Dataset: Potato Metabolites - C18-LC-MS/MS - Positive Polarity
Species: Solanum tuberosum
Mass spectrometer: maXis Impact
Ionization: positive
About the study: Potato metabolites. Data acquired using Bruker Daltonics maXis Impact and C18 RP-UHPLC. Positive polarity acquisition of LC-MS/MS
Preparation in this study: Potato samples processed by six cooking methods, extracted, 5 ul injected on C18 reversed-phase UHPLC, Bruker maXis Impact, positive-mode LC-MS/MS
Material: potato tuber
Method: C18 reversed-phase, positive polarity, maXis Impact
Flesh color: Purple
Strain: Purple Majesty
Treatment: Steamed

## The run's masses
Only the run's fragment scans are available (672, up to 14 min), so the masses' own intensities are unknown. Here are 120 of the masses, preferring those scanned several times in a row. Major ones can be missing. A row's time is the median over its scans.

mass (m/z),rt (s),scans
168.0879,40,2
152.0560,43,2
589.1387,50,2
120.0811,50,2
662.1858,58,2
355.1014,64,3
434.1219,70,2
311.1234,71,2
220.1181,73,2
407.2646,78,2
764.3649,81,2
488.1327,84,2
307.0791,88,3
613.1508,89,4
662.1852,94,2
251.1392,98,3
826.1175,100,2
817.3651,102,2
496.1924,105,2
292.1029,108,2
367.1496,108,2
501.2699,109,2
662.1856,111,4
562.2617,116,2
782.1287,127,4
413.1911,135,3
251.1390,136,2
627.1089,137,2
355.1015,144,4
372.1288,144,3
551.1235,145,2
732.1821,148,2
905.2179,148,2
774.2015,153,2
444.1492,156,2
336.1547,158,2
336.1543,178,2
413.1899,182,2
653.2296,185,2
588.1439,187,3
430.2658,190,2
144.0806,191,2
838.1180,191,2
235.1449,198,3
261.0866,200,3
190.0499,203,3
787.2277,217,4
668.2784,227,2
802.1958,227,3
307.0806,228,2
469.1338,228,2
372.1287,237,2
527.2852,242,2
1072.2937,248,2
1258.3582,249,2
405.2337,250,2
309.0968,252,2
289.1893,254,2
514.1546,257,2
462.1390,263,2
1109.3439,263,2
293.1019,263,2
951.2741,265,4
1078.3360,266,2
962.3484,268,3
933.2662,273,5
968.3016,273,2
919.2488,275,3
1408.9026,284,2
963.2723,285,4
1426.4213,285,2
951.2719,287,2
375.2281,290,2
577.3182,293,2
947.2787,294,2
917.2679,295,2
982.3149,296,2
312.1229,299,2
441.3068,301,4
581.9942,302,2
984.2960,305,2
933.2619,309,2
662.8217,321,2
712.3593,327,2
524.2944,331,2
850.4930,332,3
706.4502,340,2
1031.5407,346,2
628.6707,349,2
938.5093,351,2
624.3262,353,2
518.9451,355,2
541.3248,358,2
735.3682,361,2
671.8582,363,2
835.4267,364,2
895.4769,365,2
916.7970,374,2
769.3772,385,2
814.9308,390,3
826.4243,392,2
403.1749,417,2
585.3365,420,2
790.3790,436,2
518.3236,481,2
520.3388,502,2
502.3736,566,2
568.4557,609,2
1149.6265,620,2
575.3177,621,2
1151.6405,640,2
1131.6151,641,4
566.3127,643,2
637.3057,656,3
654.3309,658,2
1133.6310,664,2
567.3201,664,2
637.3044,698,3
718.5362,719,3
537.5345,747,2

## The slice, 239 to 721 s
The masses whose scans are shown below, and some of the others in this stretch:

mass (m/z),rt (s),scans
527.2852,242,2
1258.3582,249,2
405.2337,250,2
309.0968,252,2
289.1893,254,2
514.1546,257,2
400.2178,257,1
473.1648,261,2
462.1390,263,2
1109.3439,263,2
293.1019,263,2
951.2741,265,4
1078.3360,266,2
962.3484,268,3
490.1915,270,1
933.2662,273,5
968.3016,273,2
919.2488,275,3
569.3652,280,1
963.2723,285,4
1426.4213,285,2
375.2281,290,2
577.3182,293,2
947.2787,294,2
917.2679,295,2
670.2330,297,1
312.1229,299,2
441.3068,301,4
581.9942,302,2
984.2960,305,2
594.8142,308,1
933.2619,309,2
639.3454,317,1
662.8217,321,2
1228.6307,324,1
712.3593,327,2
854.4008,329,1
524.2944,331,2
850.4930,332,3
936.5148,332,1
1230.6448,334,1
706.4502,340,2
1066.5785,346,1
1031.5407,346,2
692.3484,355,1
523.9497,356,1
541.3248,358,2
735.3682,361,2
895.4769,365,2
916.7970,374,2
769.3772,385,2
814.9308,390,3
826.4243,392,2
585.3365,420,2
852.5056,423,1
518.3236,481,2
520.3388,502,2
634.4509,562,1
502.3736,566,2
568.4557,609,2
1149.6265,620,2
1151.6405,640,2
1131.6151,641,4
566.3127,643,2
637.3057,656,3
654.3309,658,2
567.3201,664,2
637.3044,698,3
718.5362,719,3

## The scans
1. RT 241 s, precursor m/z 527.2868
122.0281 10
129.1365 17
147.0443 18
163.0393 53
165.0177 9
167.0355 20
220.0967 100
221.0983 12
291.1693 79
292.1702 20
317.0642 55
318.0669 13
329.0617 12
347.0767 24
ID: C28H39N4O6+; most likely C28H38N4O6 as [M+H]+. No structure assigned. Confidence 0.87.
Annotated peaks: m/z 147.0443 C9H7O2+; m/z 163.0393 C9H7O3+; m/z 165.0177 C8H5O4+; m/z 220.0967 C12H14NO3+; m/z 291.1693 C16H23N2O3+; m/z 317.0642 C14H11N3O6+•; m/z 329.0617 C15H11N3O6+•
Possible structures for C28H38N4O6 [M+H]+ (probability): 0.47 O=C(C=Cc1ccc(O)c(O)c1)NCCCNCCCCNCCCNC(=O)C=Cc1ccc(O)c(O)c1; 0.17 NCCCN(CCCCN(CCCN)C(=O)C=Cc1ccc(O)c(O)c1)C(=O)C=Cc1ccc(O)c(O)c1; 0.36 other

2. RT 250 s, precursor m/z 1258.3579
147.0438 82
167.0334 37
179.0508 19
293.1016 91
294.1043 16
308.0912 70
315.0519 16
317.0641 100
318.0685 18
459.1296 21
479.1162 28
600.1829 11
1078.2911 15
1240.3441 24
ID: Losses from the precursor: H2O to 1240.3441, C6H12O6 to 1078.2911. No formula scored well. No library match.

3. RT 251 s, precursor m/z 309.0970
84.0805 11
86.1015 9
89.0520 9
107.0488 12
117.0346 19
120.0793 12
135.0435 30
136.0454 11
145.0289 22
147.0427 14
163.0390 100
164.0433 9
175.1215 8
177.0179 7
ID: Losses from the precursor: C6H10O4 to 163.0390, C6H10O5 to 147.0427. Fragments with one fitting formula: 84.0805 C5H10N+. No formula scored well. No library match.

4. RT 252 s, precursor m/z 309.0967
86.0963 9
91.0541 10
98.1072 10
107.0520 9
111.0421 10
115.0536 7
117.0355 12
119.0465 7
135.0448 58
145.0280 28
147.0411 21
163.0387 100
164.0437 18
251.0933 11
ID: The ion is C15H17O7+. Confidence 0.92.
Annotated peaks: m/z 91.0541 C7H7+; m/z 115.0536 C9H7+; m/z 135.0448 C8H7O2+; m/z 145.0280 C9H5O2+; m/z 163.0387 C9H7O3+
Possible structures for C15H16O7 [M+H]+ (probability): 0.21 O=C(C=Cc1ccc(O)c(O)c1)OC1CC(O)=CC(O)C1O; 0.03 C=CC(=O)OCC(O)COC(=O)C=Cc1ccc(O)c(O)c1; 0.76 other

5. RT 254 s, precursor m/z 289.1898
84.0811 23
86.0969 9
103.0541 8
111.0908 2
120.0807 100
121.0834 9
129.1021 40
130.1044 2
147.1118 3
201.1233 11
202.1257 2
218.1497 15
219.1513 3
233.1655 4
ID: Fragments with one fitting formula: 120.0807 C8H10N+, 103.0541 C8H7+, 86.0969 C5H12N+, 84.0811 C5H10N+. Formula candidates: C17H25N2O2+ 0.30. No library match.

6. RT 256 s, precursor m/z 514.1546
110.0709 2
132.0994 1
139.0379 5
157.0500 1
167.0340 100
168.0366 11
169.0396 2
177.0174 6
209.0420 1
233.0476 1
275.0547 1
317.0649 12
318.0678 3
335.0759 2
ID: C22H28NO13+; most likely C22H24O13 as [M+NH4]+. No structure assigned. Confidence 0.98.
Annotated peaks: m/z 139.0379 C7H7O3+; m/z 167.0340 C8H7O4+; m/z 177.0174 C9H5O4+; m/z 317.0649 C16H13O7+

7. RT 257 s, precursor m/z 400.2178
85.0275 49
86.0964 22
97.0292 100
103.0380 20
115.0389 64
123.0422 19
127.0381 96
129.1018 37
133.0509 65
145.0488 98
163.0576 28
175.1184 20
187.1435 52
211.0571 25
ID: The ion is C16H34NO10+. Confidence 0.99.
Annotated peaks: m/z 85.0275 C4H5O2+; m/z 97.0292 C5H5O2+; m/z 103.0380 C4H7O3+; m/z 115.0389 C5H7O3+; m/z 127.0381 C6H7O3+; m/z 145.0488 C6H9O4+

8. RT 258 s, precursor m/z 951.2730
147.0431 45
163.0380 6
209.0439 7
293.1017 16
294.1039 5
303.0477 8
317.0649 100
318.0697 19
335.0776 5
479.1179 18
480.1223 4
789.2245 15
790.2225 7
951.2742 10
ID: The ion is C43H51O24+. Confidence 0.92. Likely class: Flavonoids.
Annotated peaks: m/z 147.0431 C9H7O2+; m/z 163.0380 C9H7O3+; m/z 209.0439 C10H9O5+; m/z 293.1017 C15H17O6+; m/z 303.0477 C15H11O7+; m/z 317.0649 C16H13O7+; m/z 335.0776 C16H15O8+; m/z 479.1179 C22H23O12+; m/z 789.2245 C37H41O19+; m/z 951.2742 C43H51O24+ (precursor)

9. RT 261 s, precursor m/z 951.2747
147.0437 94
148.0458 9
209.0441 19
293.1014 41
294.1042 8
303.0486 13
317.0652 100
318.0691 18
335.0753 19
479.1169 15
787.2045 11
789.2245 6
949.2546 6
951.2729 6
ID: Tentative composition C43H51O24+. Confidence 0.51.
Annotated peaks: m/z 147.0437 C9H7O2+; m/z 209.0441 C10H9O5+; m/z 293.1014 C15H17O6+; m/z 303.0486 C15H11O7+; m/z 317.0652 C16H13O7+; m/z 335.0753 C16H15O8+; m/z 479.1169 C22H23O12+; m/z 787.2045 C37H39O19+; m/z 789.2245 C37H41O19+; m/z 951.2729 C43H51O24+ (precursor)

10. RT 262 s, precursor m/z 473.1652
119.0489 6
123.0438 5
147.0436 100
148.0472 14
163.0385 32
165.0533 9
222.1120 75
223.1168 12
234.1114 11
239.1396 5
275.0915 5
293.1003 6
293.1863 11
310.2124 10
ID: Tentative composition C21H29O12+.

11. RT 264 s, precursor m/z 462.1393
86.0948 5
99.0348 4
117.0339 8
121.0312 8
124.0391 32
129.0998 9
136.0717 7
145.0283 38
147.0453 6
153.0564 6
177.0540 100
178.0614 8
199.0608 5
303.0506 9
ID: Tentative composition C22H24NO10+. Confidence 0.55.
Annotated peaks: m/z 117.0339 C8H5O+; m/z 124.0391 C6H6NO2+; m/z 145.0283 C9H5O2+; m/z 177.0540 C10H9O3+; m/z 199.0608 C9H11O5+; m/z 303.0506 C15H11O7+

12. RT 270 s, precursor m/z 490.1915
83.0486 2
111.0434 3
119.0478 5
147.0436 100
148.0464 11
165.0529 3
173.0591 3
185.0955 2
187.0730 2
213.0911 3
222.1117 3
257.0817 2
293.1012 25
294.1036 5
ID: C21H32NO12+; most likely C21H28O12 as [M+NH4]+. No structure assigned. Confidence 0.97.
Annotated peaks: m/z 119.0478 C8H7O+; m/z 147.0436 C9H7O2+; m/z 293.1012 C15H17O6+

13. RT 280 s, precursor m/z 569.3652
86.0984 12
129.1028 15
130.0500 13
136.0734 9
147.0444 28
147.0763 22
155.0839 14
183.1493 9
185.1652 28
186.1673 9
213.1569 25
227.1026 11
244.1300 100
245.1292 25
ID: C27H49N6O7+; most likely C27H48N6O7 as [M+H]+. No structure assigned. Confidence 0.87. Likely class: Polypeptides. A better scan would help confirm this.
Annotated peaks: m/z 129.1028 C6H13N2O+; m/z 130.0500 C5H8NO3+; m/z 147.0444 C9H7O2+; m/z 147.0763 C5H11N2O3+; m/z 183.1493 C10H19N2O+; m/z 185.1652 C10H21N2O+; m/z 245.1292 C14H17N2O2+

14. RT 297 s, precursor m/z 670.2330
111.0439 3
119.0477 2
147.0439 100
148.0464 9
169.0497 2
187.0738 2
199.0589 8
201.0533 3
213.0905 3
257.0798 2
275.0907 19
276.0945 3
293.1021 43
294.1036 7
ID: C30H40NO16+; most likely C30H36O16 as [M+NH4]+. No structure assigned. Confidence 0.99.
Annotated peaks: m/z 147.0439 C9H7O2+; m/z 199.0589 C9H11O5+; m/z 275.0907 C15H15O5+; m/z 293.1021 C15H17O6+

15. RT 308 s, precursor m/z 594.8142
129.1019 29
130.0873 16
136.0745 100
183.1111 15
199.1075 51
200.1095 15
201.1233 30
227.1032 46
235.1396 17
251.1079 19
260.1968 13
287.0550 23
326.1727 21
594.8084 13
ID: No formula scored well. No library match.

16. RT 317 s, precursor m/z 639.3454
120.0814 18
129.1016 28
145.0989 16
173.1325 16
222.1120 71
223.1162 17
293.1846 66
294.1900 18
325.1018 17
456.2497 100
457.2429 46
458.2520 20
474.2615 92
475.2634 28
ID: Fragments with one fitting formula: 173.1325 C13H17+, 120.0814 C8H10N+. No formula scored well. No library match.

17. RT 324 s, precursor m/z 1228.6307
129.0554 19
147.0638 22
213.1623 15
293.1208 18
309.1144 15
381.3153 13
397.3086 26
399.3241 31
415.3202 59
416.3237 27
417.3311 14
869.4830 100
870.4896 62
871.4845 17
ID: The ion is C57H98NO27+. Confidence 0.93. Likely class: Steroids and steroid derivatives.
Annotated peaks: m/z 129.0554 C6H9O3+; m/z 147.0638 C6H11O4+; m/z 213.1623 C16H21+; m/z 293.1208 C12H21O8+; m/z 309.1144 C22H15NO+•; m/z 381.3153 C27H41O+; m/z 397.3086 C27H41O2+; m/z 399.3241 C27H43O2+; m/z 415.3202 C27H43O3+; m/z 869.4830 C45H73O16+; m/z 870.4896 C37H76NO21+; m/z 871.4845 C41H75O19+

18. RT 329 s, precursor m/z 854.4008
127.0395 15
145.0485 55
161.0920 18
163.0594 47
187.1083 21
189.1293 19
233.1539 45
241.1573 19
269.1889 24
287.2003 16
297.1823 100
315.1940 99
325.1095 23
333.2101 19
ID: The ion is C38H64NO20+. Confidence 0.98. Likely class: Prenol lipids.
Annotated peaks: m/z 127.0395 C6H7O3+; m/z 145.0485 C6H9O4+; m/z 163.0594 C6H11O5+; m/z 233.1539 C15H21O2+; m/z 241.1573 C17H21O+; m/z 269.1889 C19H25O+; m/z 287.2003 C19H27O2+; m/z 297.1823 C20H25O2+; m/z 315.1940 C20H27O3+; m/z 325.1095 C22H15NO2+•; m/z 333.2101 C23H27NO+•

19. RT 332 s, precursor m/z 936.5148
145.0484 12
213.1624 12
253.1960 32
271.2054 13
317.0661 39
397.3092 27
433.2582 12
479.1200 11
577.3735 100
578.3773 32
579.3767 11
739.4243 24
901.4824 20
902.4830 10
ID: C45H78NO19+; most likely C45H74O19 as [M+NH4]+. No structure assigned. Confidence 0.96. Likely class: Steroids and steroid derivatives.
Annotated peaks: m/z 145.0484 C6H9O4+; m/z 213.1624 C16H21+; m/z 253.1960 C19H25+; m/z 271.2054 C19H27O+; m/z 317.0661 C16H13O7+; m/z 397.3092 C27H41O2+; m/z 433.2582 C25H37O6+; m/z 577.3735 C33H53O8+; m/z 739.4243 C39H63O13+; m/z 901.4824 C45H73O18+; m/z 902.4830 C45H74O18+•
Possible structures for C45H74O19 [M+NH4]+ (probability): 0.17 CC(CCC1(O)OC2CC3C4CC=C5CC(OC6OC(CO)C(OC7OC(CO)C(O)C(O)C7O)C(O)C6O)CCC5(C)C4CCC3(C)C2C1C)COC1OC(CO)C(O)C(O)C1O; 0.13 Melongoside O, CC(CCC1(O)OC2CC3C4CC=C5CC(OC6OC(CO)C(O)C(OC7OC(CO)C(O)C(O)C7O)C6O)CCC5(C)C4CCC3(C)C2C1C)COC1OC(CO)C(O)C(O)C1O; 0.11 CC(CCC1(O)OC2CC3C4CC=C5CC(OC6OC(CO)C(O)C(O)C6OC6OC(CO)C(O)C(O)C6O)CCC5(C)C4CCC3(C)C2C1C)COC1OC(CO)C(O)C(O)C1O; 0.10 CC1=C(CCC(C)COC2OC(CO)C(O)C(O)C2O)OC2CC3C4CCC5CC(OC6OC(CO)C(O)C(O)C6OC6OC(CO)C(O)C(O)C6O)CCC5(C)C4CC(O)C3(C)C12; 0.05 CC(CO)CCC1(O)OC2CC3C4CC=C5CC(OC6OC(CO)C(OC7OC(CO)C(O)C(O)C7OC7OC(CO)C(O)C(O)C7O)C(O)C6O)CCC5(C)C4CCC3(C)C2C1C; 0.44 other

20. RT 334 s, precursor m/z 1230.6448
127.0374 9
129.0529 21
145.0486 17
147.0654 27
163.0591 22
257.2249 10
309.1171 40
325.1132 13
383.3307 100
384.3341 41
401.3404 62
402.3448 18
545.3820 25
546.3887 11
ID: C57H100NO27+; most likely C57H96O27 as [M+NH4]+. No structure assigned. Confidence 0.93. Likely class: Steroids and steroid derivatives.
Annotated peaks: m/z 145.0486 C6H9O4+; m/z 147.0654 C6H11O4+; m/z 163.0591 C6H11O5+; m/z 257.2249 C19H29+; m/z 309.1171 C12H21O9+; m/z 325.1132 C12H21O10+; m/z 383.3307 C27H43O+; m/z 401.3404 C27H45O2+

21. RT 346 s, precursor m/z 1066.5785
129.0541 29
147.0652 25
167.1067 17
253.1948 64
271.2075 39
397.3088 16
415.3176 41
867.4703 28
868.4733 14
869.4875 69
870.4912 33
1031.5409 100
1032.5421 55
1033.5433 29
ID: The ion is C51H86NO22+. Confidence 0.93. Likely class: Steroids and steroid derivatives. What was isolated is the M+2 isotope of that ion.

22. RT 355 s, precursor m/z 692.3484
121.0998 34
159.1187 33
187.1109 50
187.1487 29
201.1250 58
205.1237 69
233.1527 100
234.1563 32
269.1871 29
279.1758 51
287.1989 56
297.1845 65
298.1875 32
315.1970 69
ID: The ion is C32H54NO15+.

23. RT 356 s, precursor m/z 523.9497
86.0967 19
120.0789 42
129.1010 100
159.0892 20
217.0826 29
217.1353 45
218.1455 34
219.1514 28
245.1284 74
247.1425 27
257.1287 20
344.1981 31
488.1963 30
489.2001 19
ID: Fragments with one fitting formula: 86.0967 C5H12N+. No formula scored well. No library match.

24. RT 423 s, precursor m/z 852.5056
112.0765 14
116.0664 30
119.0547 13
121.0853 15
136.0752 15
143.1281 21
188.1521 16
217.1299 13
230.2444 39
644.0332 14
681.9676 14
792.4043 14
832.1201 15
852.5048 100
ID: Fragments with one fitting formula: 143.1281 C6H15N4+, 121.0853 C5H13O3+, 112.0765 C6H10NO+. No formula scored well. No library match.

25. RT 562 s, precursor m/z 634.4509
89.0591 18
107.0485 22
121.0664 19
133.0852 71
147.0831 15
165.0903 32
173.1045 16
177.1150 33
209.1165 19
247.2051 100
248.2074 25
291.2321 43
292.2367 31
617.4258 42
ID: The ion is C33H64NO10+. Confidence 1.00. Likely class: Phenol ethers.
Annotated peaks: m/z 89.0591 C4H9O2+; m/z 107.0485 C7H7O+; m/z 133.0852 C6H13O3+; m/z 165.0903 C10H13O2+; m/z 177.1150 C11H15NO+•; m/z 209.1165 C12H17O3+; m/z 247.2051 C17H27O+; m/z 291.2321 C19H31O2+; m/z 292.2367 C19H32O2+•; m/z 617.4258 C33H61O10+

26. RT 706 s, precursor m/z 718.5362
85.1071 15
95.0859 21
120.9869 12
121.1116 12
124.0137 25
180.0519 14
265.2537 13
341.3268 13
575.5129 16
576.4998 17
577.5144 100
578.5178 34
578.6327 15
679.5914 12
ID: [M+H]+ of PE 34:1, C39H76NO8P (rule-based lipid annotation). Only the total of carbons and double bonds is known.
Annotated peaks: m/z 95.0859 C7H11+; m/z 265.2537 C18H33O+; m/z 575.5129 C34H72O4P+; m/z 576.4998 C36H66NO4+; m/z 577.5144 C37H69O4+

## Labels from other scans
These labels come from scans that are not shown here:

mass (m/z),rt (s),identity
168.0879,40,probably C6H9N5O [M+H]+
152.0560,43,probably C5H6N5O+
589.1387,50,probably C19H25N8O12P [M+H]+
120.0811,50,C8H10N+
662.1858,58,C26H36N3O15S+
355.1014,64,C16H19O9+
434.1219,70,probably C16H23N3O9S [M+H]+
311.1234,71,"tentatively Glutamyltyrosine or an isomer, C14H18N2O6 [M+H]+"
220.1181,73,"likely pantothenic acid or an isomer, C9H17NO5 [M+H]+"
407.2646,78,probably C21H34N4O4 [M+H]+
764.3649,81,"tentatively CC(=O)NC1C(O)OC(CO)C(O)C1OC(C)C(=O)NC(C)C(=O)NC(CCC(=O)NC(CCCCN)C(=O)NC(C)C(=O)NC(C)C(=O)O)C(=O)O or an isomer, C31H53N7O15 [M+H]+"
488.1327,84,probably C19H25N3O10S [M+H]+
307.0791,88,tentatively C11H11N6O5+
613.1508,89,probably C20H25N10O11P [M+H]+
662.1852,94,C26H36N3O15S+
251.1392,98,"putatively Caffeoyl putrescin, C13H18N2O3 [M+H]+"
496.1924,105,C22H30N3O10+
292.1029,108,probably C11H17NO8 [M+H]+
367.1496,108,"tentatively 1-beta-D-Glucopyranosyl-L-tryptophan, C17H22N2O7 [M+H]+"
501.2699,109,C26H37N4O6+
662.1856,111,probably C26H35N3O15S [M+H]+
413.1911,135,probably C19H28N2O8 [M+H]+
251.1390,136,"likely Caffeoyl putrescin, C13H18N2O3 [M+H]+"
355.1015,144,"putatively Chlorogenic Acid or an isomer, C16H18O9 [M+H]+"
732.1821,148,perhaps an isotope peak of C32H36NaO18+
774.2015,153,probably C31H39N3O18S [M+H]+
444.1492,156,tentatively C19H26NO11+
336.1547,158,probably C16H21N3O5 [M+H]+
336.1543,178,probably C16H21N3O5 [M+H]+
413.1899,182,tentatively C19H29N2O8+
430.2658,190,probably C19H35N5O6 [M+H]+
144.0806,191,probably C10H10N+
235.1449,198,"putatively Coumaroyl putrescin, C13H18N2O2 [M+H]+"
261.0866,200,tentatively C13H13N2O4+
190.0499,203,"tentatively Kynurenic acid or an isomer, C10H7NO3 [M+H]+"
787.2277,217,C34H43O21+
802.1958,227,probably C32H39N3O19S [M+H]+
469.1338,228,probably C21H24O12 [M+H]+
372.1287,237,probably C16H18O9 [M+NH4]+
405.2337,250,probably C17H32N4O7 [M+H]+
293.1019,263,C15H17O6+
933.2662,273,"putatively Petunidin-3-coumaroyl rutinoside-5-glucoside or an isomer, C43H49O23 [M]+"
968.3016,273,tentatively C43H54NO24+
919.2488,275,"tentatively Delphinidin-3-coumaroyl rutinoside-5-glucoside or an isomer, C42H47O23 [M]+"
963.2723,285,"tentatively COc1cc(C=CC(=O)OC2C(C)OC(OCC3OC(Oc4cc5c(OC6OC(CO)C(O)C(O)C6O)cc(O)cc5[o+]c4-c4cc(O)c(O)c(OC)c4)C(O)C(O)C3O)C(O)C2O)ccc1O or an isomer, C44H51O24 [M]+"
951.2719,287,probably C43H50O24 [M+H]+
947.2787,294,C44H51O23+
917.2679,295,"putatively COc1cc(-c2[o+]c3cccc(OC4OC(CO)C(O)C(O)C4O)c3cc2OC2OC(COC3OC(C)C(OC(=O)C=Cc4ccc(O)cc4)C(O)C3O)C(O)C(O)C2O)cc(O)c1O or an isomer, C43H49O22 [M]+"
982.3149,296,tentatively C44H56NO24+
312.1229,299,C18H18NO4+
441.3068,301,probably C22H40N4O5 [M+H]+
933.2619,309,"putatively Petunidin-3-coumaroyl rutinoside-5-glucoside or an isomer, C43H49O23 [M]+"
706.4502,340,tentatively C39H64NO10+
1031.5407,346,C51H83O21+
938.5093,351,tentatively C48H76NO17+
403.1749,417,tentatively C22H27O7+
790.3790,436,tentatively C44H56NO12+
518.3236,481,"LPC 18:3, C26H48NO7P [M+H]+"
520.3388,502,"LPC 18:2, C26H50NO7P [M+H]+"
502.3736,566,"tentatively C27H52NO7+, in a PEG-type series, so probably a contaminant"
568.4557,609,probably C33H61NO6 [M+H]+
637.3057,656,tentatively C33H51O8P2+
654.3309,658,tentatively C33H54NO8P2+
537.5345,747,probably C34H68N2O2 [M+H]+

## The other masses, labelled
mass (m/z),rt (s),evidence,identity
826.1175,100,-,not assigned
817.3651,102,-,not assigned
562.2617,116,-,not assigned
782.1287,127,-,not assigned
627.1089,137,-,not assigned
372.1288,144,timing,probably [M+NH4]+ of the molecule that gives 355.1015 (putatively Chlorogenic Acid or an isomer)
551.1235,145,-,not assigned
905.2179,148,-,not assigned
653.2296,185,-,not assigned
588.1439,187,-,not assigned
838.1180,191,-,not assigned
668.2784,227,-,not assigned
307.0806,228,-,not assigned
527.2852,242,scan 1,probably C28H38N4O6 [M+H]+
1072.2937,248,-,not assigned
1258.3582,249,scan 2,not assigned
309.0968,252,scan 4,C15H17O7+
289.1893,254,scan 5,not assigned
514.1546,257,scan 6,probably C22H24O13 [M+NH4]+
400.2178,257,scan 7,C16H34NO10+
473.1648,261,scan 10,tentatively C21H29O12+
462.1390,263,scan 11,tentatively C22H24NO10+
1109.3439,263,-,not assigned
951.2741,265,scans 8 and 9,C43H51O24+
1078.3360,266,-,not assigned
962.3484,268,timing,probably [2M+NH4]+ of the molecule that gives 490.1915 (C21H28O12)
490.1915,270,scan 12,probably C21H28O12 [M+NH4]+
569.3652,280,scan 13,probably C27H48N6O7 [M+H]+
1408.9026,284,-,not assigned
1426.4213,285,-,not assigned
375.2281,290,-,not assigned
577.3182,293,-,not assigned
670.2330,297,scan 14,probably C30H36O16 [M+NH4]+
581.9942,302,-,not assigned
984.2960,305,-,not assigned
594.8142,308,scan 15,not assigned
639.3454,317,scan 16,not assigned
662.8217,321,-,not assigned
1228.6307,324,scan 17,C57H98NO27+
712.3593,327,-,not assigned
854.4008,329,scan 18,C38H64NO20+
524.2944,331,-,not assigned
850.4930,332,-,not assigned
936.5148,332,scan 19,probably C45H74O19 [M+NH4]+
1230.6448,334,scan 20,probably C57H96O27 [M+NH4]+
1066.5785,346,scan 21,perhaps an isotope peak of C51H86NO22+
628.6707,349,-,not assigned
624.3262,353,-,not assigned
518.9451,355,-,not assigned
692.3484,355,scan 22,probably C32H54NO15+
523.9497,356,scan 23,not assigned
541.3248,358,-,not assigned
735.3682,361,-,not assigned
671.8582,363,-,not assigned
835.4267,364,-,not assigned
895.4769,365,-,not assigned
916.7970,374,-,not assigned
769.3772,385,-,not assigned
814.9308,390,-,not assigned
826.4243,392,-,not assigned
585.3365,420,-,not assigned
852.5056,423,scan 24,not assigned
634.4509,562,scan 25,"C33H64NO10+, in a PEG-type series, so probably a contaminant"
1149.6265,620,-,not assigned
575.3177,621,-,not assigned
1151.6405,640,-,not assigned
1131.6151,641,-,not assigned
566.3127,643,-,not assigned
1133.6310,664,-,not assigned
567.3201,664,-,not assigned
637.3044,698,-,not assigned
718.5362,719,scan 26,"PE 34:1, C39H76NO8P [M+H]+"

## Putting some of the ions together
- At 144 s, 2 masses probably come from one molecule, putatively Chlorogenic Acid or an isomer (C16H18O9): 355.1015 [M+H]+ and 372.1288 [M+NH4]+.
- At 270 s, 2 masses probably come from one molecule, C21H28O12: 490.1915 [M+NH4]+ and 962.3484 [2M+NH4]+.